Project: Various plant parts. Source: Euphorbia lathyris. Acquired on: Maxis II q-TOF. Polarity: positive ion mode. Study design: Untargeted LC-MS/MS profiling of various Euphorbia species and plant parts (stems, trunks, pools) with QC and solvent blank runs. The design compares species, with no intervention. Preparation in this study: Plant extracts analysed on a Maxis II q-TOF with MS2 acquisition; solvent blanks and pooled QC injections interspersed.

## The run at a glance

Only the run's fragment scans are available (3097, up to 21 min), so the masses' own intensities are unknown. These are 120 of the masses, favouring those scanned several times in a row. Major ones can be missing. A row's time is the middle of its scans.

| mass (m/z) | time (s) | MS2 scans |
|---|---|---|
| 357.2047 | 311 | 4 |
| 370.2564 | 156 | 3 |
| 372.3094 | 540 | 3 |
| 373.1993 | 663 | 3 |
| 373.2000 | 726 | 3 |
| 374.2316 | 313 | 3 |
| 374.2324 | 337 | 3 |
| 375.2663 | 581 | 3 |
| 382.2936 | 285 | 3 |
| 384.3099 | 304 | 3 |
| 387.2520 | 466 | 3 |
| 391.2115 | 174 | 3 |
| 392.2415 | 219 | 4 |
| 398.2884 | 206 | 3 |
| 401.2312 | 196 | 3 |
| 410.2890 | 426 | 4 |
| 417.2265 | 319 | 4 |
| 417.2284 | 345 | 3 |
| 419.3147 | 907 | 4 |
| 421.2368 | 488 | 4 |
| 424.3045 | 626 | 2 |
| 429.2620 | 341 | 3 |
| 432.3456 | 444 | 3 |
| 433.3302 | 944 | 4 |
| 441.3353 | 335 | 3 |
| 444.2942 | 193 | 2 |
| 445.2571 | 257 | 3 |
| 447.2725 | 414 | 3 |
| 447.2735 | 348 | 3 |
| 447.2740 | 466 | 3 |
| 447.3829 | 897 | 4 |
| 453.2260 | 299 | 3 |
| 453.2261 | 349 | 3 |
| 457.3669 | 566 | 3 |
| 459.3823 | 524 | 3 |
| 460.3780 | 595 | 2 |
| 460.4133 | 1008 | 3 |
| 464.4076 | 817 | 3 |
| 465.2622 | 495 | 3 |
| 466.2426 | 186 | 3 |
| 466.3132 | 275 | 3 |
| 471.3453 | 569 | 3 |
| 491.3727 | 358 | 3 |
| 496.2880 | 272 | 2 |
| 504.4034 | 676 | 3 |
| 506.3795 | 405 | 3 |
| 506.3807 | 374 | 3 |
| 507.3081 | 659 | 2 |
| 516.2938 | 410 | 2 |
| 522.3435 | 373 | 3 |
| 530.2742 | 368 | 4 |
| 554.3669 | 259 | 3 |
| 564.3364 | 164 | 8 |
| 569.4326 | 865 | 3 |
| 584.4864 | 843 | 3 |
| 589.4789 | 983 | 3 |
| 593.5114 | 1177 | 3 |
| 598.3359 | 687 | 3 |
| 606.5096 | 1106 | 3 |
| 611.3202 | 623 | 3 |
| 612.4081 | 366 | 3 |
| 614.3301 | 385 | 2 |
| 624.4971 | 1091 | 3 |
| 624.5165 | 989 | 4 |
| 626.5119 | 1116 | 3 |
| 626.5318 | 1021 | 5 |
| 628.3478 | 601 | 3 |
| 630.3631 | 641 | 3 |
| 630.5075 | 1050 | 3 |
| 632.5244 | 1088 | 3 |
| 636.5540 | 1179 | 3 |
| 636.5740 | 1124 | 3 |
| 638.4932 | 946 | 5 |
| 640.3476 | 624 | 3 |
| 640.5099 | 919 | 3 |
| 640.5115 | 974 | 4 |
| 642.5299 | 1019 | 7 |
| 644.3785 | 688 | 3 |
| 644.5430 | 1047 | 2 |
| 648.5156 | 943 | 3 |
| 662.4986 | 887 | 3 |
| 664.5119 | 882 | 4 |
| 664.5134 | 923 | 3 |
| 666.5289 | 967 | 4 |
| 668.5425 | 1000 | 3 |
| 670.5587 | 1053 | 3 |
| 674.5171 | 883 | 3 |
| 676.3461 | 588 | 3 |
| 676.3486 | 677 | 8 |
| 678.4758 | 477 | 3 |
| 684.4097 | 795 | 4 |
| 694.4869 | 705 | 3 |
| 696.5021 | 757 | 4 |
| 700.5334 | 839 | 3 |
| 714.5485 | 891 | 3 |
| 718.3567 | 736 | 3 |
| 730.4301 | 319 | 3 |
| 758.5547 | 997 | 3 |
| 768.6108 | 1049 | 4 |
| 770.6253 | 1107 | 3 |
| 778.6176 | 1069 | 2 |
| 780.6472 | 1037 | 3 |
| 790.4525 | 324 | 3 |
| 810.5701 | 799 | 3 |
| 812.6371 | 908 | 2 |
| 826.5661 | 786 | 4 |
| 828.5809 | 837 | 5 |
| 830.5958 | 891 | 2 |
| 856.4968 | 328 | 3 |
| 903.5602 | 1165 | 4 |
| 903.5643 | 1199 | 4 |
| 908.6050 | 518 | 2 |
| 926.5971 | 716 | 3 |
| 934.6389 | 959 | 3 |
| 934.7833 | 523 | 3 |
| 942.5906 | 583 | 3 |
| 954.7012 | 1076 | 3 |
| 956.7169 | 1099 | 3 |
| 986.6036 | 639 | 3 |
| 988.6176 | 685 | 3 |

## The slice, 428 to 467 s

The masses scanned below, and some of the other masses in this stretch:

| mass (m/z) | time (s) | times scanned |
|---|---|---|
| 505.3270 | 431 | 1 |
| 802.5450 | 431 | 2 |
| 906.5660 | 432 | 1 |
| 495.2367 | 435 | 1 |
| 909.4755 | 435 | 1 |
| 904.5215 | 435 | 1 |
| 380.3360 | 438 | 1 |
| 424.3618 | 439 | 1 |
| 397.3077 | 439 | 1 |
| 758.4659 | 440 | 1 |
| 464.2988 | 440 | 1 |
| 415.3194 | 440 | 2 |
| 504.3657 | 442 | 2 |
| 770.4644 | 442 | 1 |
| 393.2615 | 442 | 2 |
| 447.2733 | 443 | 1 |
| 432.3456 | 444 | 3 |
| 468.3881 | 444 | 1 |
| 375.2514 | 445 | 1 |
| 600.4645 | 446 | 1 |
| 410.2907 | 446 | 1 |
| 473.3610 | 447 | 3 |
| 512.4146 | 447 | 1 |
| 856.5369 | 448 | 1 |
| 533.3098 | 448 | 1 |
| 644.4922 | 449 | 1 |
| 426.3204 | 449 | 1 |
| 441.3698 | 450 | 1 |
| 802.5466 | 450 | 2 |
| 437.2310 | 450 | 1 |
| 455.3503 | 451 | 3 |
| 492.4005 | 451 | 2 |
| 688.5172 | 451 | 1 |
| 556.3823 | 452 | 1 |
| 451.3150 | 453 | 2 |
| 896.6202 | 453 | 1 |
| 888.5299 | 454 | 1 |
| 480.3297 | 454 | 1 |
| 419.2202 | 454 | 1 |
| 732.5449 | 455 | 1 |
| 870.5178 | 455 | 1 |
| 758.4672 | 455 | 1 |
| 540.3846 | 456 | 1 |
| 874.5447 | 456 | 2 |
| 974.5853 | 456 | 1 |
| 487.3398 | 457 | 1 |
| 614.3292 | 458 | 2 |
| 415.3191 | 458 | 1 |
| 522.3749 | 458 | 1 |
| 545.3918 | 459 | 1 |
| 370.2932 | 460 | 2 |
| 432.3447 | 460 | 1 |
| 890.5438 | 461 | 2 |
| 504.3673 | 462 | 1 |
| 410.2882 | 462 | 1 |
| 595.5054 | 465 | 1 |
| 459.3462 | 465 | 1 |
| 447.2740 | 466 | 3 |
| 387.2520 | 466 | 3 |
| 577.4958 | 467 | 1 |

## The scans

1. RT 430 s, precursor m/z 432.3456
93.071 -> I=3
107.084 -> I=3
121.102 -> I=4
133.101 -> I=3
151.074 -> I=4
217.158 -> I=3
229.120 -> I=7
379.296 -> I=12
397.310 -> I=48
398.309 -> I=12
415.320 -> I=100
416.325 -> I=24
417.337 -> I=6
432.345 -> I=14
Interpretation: Composition C27H46NO3+; not identified further. Class: Steroids and steroid derivatives.
Assigned peaks: 432.345 precursor; 415.320 C27H43O3+; 397.310 C27H41O2+; 379.296 C27H39O+; 229.120 C15H17O2+; 151.074 C9H11O2+

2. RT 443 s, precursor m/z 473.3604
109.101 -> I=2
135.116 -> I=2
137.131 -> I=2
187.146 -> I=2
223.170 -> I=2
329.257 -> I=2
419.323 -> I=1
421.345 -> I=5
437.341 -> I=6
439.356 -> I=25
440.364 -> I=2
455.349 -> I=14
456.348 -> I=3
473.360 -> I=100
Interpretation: Composition C30H49O4+; not identified further.

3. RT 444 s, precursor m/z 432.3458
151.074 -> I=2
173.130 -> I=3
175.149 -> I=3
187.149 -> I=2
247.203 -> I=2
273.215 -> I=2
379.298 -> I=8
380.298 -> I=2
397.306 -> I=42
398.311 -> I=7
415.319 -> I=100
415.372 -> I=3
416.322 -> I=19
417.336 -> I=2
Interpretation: C27H46NO3+; most likely C27H42O3 as [M+NH4]+. No structure assigned. Class: Steroids and steroid derivatives.
Assigned peaks: 415.319 C27H43O3+; 397.306 C27H41O2+; 379.298 C27H39O+

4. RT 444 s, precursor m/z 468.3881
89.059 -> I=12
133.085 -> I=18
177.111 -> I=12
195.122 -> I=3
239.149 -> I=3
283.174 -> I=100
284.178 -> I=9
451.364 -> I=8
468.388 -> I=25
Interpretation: Tentatively Hexaethylene glycol monododecyl ether, CCCCCCCCCCCCOCCOCCOCCOCCOCCOCCO or a related isomer (C24H50O7, [M+NH4]+). Class: Organooxygen compounds.
Chance of each structure for C24H50O7 [M+NH4]+: 27% Hexaethylene glycol monododecyl ether, CCCCCCCCCCCCOCCOCCOCCOCCOCCOCCO; 4% CCCCCCCCCCC(C)OCCOCCOCCOCCOCCOCCO (in silico); 3% CCCCCCCC(CCCC)OCCOCCOCCOCCOCCOCCO; 66% none of these
Assigned peaks: 468.388 precursor; 283.174 C12H27O7+

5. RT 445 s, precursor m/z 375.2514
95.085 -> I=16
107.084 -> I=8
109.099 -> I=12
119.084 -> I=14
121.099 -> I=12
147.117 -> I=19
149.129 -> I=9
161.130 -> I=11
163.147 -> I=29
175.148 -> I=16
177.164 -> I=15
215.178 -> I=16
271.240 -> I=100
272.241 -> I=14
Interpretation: Composition C23H35O4+; not identified further.
Assigned peaks: 271.240 C20H31+; 215.178 C16H23+; 177.164 C13H21+; 175.148 C13H19+; 163.147 C12H19+; 147.117 C11H15+; 119.084 C9H11+; 107.084 C8H11+; 95.085 C7H11+

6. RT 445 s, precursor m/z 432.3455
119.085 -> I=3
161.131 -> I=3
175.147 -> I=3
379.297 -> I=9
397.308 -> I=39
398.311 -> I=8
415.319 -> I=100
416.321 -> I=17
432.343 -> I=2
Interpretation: Composition C27H46NO3+; not identified further. Class: Steroids and steroid derivatives.
Assigned peaks: 432.343 precursor; 415.319 C27H43O3+; 397.308 C27H41O2+; 379.297 C27H39O+

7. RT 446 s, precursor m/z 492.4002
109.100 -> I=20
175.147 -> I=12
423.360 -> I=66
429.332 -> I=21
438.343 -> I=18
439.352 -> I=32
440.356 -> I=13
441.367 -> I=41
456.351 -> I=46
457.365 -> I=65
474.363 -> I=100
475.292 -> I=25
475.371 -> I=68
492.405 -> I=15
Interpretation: Composition C30H54NO4+; not identified further. A better scan would help confirm this.

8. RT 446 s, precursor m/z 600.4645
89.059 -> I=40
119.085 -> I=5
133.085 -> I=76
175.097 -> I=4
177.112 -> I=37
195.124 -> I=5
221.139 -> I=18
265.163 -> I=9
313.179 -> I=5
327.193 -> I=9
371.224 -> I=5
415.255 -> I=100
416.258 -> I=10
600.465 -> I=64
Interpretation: [M+NH4]+ of C30H62O10; probably Polidocanol, CCCCCCCCCCCCOCCOCCOCCOCCOCCOCCOCCOCCOCCO or a near isomer. Class: Organooxygen compounds.
Assigned peaks: 600.465 precursor; 371.224 C16H35O9+; 265.163 C12H25O6+; 221.139 C13H19NO2+•; 177.112 C8H17O4+; 119.085 C9H11+; 89.059 C4H9O2+

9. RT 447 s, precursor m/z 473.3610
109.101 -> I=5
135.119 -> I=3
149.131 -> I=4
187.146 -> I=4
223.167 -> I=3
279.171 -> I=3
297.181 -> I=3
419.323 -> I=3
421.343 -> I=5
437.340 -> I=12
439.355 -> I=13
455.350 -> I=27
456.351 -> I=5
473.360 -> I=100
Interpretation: Composition C30H49O4+; not identified further. Class: Prenol lipids.
Assigned peaks: 473.360 precursor; 455.350 C30H47O3+; 437.340 C30H45O2+; 223.167 C14H23O2+; 187.146 C14H19+; 109.101 C8H13+

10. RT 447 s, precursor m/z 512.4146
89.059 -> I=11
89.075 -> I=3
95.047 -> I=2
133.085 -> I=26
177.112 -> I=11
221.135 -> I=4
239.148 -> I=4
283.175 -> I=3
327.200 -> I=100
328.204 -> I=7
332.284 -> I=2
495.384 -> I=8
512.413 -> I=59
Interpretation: C26H58NO8+; most likely C26H54O8 as [M+NH4]+. No structure assigned. Class: Organooxygen compounds.
Chance of each structure for C26H54O8 [M+NH4]+: 18% Dodecylheptaglycol, CCCCCCCCCCCCOCCOCCOCCOCCOCCOCCOCCO; 7% CCCCCCCCCCC(C)OCCOCCOCCOCCOCCOCCOCCO (in silico); 6% CCCCCCCC(CCCC)OCCOCCOCCOCCOCCOCCOCCO; 69% none of these
Assigned peaks: 512.413 precursor; 495.384 C26H55O8+; 327.200 C14H31O8+; 239.148 C10H23O6+; 177.112 C8H17O4+; 89.059 C4H9O2+

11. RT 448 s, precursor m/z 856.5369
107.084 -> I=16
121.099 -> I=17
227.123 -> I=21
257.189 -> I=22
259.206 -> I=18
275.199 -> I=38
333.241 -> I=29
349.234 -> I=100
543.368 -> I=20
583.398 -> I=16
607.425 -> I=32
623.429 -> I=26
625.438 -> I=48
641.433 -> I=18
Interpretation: Fragments with one fitting formula: 107.084 C8H11+.

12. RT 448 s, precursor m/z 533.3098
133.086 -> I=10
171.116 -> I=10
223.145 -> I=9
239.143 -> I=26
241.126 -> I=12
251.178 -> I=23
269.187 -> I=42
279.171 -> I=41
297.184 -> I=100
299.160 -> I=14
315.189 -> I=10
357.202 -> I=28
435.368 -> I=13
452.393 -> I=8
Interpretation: Tentative composition C30H45O8+. Class: Prenol lipids.
Assigned peaks: 357.202 C22H29O4+; 299.160 C19H23O3+; 297.184 C20H25O2+; 269.187 C19H25O+; 251.178 C19H23+; 241.126 C9H21O7+; 239.143 C17H19O+; 171.116 C13H15+

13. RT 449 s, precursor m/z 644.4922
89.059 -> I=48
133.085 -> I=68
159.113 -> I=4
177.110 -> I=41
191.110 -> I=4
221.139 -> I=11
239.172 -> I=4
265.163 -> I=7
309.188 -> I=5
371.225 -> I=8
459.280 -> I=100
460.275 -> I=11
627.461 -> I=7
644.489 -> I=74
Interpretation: C32H70NO11+; most likely C32H66O11 as [M+NH4]+. No structure assigned. Class: Organooxygen compounds.
Chance of each structure for C32H66O11 [M+NH4]+: 37% CCCCCCCCCCCCOCCOCCOCCOCCOCCOCCOCCOCCOCCOCCO; 6% CC(C)CC(C)CC(CC(C)C)OCCOCCOCCOCCOCCOCCOCCOCCOCCOCCO; 4% CCCCCCCCCCC(C)OCCOCCOCCOCCOCCOCCOCCOCCOCCOCCO (in silico); 53% none of these
Assigned peaks: 644.489 precursor; 627.461 C32H67O11+; 460.275 C19H42NO11+; 459.280 C20H43O11+; 371.225 C16H35O9+; 309.188 C14H29O7+; 265.163 C12H25O6+; 221.139 C10H21O5+; 177.110 C8H17O4+; 89.059 C4H9O2+

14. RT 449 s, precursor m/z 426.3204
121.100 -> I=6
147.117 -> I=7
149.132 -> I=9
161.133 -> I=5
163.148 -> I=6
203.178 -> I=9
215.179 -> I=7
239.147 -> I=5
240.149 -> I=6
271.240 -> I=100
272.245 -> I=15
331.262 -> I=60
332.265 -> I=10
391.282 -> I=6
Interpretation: C24H44NO5+; most likely C24H40O5 as [M+NH4]+. No structure assigned. Much of the strong signal is not assigned to this ion.

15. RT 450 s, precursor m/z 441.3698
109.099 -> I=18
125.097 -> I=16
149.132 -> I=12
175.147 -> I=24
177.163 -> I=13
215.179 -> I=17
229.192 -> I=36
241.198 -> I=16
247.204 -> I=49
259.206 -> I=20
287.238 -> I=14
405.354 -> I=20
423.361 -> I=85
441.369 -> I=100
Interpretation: Composition C30H49O2+; not identified further.
Assigned peaks: 441.369 precursor; 423.361 C30H47O+; 247.204 C17H27O+; 215.179 C16H23+; 177.163 C13H21+; 175.147 C13H19+

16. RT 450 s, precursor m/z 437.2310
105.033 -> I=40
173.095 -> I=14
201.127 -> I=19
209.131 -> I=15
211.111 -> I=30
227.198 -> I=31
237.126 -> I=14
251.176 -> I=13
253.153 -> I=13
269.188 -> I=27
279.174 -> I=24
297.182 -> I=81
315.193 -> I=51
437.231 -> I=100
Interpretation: Composition C27H33O5+; not identified further.
Assigned peaks: 437.231 precursor; 315.193 C20H27O3+; 297.182 C20H25O2+; 279.174 C20H23O+; 269.188 C19H25O+; 237.126 C17H17O+; 211.111 C15H15O+; 209.131 C16H17+; 201.127 C14H17O+; 173.095 C12H13O+; 105.033 C7H5O+

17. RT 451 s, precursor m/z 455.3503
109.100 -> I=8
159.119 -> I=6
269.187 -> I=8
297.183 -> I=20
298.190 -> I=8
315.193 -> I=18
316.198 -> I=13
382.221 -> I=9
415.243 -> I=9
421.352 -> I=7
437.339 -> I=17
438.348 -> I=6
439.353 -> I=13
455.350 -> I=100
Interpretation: Composition C30H47O3+; not identified further.
Chance of each structure for C30H46O3 [M+H]+: 6% Ganoderic Acid Y, CC(=CCCC(C)C1CCC2(C)C3=CCC4C(C)(CCC(O)C4(C)C)C3=CCC12C)C(=O)O; 5% 24,25-Epoxytirucall-7-en-3,23-dione, CC(CC(=O)C1OC1(C)C)C1CCC2(C)C3=CCC4C(C)(C)C(=O)CCC4(C)C3CCC12C; 89% none of these
Assigned peaks: 455.350 precursor; 438.348 C30H46O2+•; 437.339 C30H45O2+; 315.193 C20H27O3+; 298.190 C20H26O2+•; 297.183 C20H25O2+; 269.187 C19H25O+; 109.100 C8H13+

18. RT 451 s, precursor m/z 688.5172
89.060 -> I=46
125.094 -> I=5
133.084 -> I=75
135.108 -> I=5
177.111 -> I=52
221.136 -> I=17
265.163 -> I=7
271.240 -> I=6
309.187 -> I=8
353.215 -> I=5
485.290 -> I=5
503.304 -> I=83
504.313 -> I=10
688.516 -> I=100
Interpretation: C34H74NO12+; most likely C34H70O12 as [M+NH4]+. No structure assigned. Class: Organooxygen compounds.
Chance of each structure for C34H70O12 [M+NH4]+: 36% CCCCCCCCCCCCOCCOCCOCCOCCOCCOCCOCCOCCOCCOCCOCCO; 4% CCCCCCCCCCC(C)OCCOCCOCCOCCOCCOCCOCCOCCOCCOCCOCCO (in silico); 60% none of these
Assigned peaks: 688.516 precursor; 503.304 C22H47O12+; 353.215 C16H33O8+; 309.187 C14H29O7+; 271.240 C20H31+; 265.163 C12H25O6+; 221.136 C10H21O5+; 177.111 C8H17O4+; 133.084 C6H13O3+; 89.060 C4H9O2+

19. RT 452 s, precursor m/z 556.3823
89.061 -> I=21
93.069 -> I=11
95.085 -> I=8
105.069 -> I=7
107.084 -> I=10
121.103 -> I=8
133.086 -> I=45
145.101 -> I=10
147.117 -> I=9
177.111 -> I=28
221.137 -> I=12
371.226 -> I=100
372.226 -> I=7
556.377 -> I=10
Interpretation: Fragments with one fitting formula: 147.117 C11H15+, 145.101 C11H13+, 105.069 C8H9+, 95.085 C7H11+, 93.069 C7H9+. Formula candidates: C30H54NO8+, score 0.40.

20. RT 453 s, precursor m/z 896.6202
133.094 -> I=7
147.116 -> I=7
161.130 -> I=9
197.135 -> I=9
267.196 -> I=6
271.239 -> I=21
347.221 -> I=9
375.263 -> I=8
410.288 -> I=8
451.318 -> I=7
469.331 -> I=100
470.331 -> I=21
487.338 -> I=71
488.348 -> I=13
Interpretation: Fragments with one fitting formula: 147.116 C11H15+.

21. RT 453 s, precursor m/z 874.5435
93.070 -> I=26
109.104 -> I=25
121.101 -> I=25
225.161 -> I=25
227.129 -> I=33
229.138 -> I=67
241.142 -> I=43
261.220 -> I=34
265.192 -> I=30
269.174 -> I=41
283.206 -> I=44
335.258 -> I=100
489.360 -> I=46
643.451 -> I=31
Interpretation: Fragments with one fitting formula: 93.070 C7H9+.

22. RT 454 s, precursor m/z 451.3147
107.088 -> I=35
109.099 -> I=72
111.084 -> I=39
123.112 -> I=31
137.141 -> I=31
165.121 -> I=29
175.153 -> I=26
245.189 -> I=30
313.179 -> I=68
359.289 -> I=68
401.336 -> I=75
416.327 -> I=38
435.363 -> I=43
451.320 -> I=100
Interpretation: No annotation.

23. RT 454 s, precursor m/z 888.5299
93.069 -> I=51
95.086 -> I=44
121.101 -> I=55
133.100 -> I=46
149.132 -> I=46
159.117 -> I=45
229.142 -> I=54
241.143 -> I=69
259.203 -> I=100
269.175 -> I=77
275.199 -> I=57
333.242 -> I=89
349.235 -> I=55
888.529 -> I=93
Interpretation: Fragments with one fitting formula: 159.117 C12H15+, 95.086 C7H11+, 93.069 C7H9+.

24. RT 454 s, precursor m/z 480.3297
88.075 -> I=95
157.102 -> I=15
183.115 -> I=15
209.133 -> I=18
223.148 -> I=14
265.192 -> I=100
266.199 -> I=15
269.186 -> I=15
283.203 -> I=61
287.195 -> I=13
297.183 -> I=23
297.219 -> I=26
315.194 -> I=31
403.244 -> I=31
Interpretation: Fragments with one fitting formula: 88.075 C4H10NO+.

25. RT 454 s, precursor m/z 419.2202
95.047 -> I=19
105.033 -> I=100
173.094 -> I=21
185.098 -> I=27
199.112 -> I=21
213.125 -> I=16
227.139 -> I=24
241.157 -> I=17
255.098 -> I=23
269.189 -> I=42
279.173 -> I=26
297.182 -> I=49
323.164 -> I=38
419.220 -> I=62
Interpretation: No confident match or formula.

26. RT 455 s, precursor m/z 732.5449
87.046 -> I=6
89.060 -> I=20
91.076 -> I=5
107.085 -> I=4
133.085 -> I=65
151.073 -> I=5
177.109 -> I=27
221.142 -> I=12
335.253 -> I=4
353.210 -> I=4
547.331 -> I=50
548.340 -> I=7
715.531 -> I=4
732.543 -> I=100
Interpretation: Fragments with one fitting formula: 107.085 C8H11+, 89.060 C4H9O2+.

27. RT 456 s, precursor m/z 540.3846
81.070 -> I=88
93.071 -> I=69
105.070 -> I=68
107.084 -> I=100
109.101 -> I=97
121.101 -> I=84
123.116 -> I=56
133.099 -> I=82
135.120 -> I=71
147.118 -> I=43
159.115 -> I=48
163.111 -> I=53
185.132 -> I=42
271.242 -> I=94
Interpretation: Tentative composition C30H54NO7+. A better scan would help confirm this.
Assigned peaks: 271.242 C20H31+; 185.132 C14H17+; 163.111 C11H15O+; 159.115 C12H15+; 123.116 C9H15+; 109.101 C8H13+; 107.084 C8H11+; 81.070 C6H9+

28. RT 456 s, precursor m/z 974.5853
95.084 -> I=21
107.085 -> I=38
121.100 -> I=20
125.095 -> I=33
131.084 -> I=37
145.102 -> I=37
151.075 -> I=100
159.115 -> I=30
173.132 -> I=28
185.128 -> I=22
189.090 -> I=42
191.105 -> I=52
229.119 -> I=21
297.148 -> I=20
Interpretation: Fragments with one fitting formula: 173.132 C13H17+, 131.084 C10H11+, 107.085 C8H11+, 95.084 C7H11+.

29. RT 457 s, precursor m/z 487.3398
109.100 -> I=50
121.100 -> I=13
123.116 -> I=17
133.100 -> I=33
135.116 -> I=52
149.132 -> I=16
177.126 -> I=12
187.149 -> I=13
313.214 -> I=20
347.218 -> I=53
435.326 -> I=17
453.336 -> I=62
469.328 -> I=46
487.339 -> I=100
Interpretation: Composition C30H47O5+; not identified further.
Assigned peaks: 487.339 precursor; 469.328 C30H45O4+; 347.218 C21H31O4+; 313.214 C21H29O2+; 177.126 C12H17O+; 135.116 C10H15+; 123.116 C9H15+; 109.100 C8H13+

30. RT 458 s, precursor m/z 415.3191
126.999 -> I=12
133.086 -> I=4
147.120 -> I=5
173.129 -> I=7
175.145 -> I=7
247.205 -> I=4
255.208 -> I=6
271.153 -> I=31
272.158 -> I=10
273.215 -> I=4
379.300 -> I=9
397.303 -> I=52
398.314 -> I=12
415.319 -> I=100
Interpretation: Composition C27H43O3+; not identified further.

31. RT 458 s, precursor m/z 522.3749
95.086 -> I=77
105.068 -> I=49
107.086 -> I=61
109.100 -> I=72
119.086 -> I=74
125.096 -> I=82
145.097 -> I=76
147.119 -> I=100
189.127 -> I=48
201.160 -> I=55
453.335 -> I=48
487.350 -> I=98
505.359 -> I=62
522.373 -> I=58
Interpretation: Tentative composition C30H52NO6+.

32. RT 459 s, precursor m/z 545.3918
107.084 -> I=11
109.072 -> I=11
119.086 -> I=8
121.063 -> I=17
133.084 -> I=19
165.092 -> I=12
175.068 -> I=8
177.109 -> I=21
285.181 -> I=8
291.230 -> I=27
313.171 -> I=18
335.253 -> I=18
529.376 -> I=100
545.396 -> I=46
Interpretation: Composition C32H53N2O5+; not identified further. Another ion of the same compound would help confirm this.
Assigned peaks: 545.396 precursor; 529.376 C32H51NO5+•; 335.253 C16H35N2O5+; 291.230 C19H31O2+; 285.181 C19H25O2+; 107.084 C8H11+

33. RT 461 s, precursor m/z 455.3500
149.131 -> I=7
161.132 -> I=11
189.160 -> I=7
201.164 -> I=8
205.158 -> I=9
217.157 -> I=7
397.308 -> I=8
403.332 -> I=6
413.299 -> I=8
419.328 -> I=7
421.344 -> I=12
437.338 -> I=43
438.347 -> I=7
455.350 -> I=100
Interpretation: Composition C30H47O3+; not identified further.
Assigned peaks: 455.350 precursor; 438.347 C30H46O2+•; 437.338 C30H45O2+; 419.328 C30H43O+; 397.308 C27H41O2+; 217.157 C15H21O+; 205.158 C14H21O+

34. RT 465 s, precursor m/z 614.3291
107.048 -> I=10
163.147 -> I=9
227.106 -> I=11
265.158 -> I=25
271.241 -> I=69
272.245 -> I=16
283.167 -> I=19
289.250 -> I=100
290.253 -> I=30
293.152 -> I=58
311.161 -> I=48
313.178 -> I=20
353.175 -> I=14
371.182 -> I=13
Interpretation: Tentative composition C34H48NO9+.
Assigned peaks: 371.182 C22H27O5+; 353.175 C22H25O4+; 313.178 C20H25O3+; 311.161 C20H23O3+; 293.152 C20H21O2+; 289.250 C20H33O+; 283.167 C19H23O2+; 271.241 C20H31+; 265.158 C19H21O+; 227.106 C15H15O2+; 163.147 C12H19+; 107.048 C7H7O+

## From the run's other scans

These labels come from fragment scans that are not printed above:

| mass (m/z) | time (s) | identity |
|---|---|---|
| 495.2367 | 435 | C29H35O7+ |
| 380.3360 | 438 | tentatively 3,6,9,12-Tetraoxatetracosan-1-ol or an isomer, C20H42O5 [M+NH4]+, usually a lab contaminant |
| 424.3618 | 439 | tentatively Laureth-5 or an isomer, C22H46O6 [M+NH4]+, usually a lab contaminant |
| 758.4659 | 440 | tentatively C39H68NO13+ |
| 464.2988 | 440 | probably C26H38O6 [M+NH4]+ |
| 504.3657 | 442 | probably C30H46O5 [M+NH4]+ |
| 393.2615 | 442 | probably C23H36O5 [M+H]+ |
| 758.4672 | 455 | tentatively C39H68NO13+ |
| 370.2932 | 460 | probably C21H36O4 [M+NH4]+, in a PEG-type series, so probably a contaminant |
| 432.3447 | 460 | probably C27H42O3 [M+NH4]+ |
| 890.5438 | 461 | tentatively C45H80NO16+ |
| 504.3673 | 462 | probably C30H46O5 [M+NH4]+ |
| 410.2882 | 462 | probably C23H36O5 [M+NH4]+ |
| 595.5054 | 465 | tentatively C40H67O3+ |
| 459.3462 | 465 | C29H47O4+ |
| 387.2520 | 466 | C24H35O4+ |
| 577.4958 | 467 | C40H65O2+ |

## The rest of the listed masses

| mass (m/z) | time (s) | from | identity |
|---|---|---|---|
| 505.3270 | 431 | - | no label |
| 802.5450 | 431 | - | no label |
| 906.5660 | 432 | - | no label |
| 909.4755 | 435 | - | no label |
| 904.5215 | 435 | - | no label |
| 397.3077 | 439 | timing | probably [M+H-H2O]+ of the molecule that gives 432.3456 (C27H42O3) |
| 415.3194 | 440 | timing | probably [M+H]+ of the molecule that gives 432.3456 (C27H42O3) |
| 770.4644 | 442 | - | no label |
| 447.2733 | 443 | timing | probably [M+H]+ of the molecule that gives 464.2988 (C26H38O6) |
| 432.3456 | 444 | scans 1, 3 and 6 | probably C27H42O3 [M+NH4]+ |
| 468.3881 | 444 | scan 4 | tentatively Hexaethylene glycol monododecyl ether or an isomer, C24H50O7 [M+NH4]+, usually a lab contaminant |
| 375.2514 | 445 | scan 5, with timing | probably [M+H-H2O]+ of the molecule that gives 393.2615 (C23H36O5) |
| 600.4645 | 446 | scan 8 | likely Polidocanol or an isomer, C30H62O10 [M+NH4]+, usually a lab contaminant |
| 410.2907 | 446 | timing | probably [M+NH4]+ of the molecule that gives 393.2615 (C23H36O5) |
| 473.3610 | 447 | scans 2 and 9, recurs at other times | probably C30H49O4+ (perhaps background, or a peak's tail) |
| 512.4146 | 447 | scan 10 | probably C26H54O8 [M+NH4]+ |
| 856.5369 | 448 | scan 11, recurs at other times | no label (perhaps background, or a peak's tail) |
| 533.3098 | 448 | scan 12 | tentatively C30H45O8+ |
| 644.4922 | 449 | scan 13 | probably C32H66O11 [M+NH4]+ |
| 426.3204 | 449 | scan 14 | probably C24H40O5 [M+NH4]+ (the spectrum may be mixed) |
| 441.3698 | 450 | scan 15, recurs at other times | C30H49O2+ (perhaps background, or a peak's tail) |
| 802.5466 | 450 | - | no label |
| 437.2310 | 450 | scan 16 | C27H33O5+ |
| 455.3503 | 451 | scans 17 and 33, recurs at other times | C30H47O3+ (perhaps background, or a peak's tail) |
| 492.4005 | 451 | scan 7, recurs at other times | probably C30H54NO4+ (perhaps background, or a peak's tail) |
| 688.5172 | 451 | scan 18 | probably C34H70O12 [M+NH4]+ |
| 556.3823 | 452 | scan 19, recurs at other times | no label (perhaps background, or a peak's tail) |
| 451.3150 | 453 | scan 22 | no label |
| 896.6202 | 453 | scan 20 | no label |
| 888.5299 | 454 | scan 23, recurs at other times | no label (perhaps background, or a peak's tail) |
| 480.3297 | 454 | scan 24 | no label |
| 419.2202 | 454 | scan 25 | no label |
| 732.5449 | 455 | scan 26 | no label |
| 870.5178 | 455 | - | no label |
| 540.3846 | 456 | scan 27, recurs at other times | tentatively C30H54NO7+ (perhaps background, or a peak's tail) |
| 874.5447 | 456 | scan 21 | no label |
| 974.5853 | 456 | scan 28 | no label |
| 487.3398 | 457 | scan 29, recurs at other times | C30H47O5+ (perhaps background, or a peak's tail) |
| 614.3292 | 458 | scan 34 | tentatively C34H48NO9+ |
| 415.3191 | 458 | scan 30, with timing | probably [M+H]+ of the molecule that gives 432.3447 (C27H42O3) |
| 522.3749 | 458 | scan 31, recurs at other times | tentatively C30H52NO6+ (perhaps background, or a peak's tail) |
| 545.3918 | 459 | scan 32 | probably C32H53N2O5+ |
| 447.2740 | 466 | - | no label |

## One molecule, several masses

- At 440 s, 2 masses probably come from one molecule, C26H38O6: 464.2988 [M+NH4]+ and 447.2733 [M+H]+.
- At 442 s, 3 masses probably come from one molecule, C23H36O5: 393.2615 [M+H]+, 410.2907 [M+NH4]+ and 375.2514 [M+H-H2O]+.
- At 444 s, 3 masses probably come from one molecule, C27H42O3: 432.3456 [M+NH4]+, 415.3194 [M+H]+ and 397.3077 [M+H-H2O]+.
- At 460 s, 2 masses probably come from one molecule, C27H42O3: 432.3447 [M+NH4]+ and 415.3191 [M+H]+.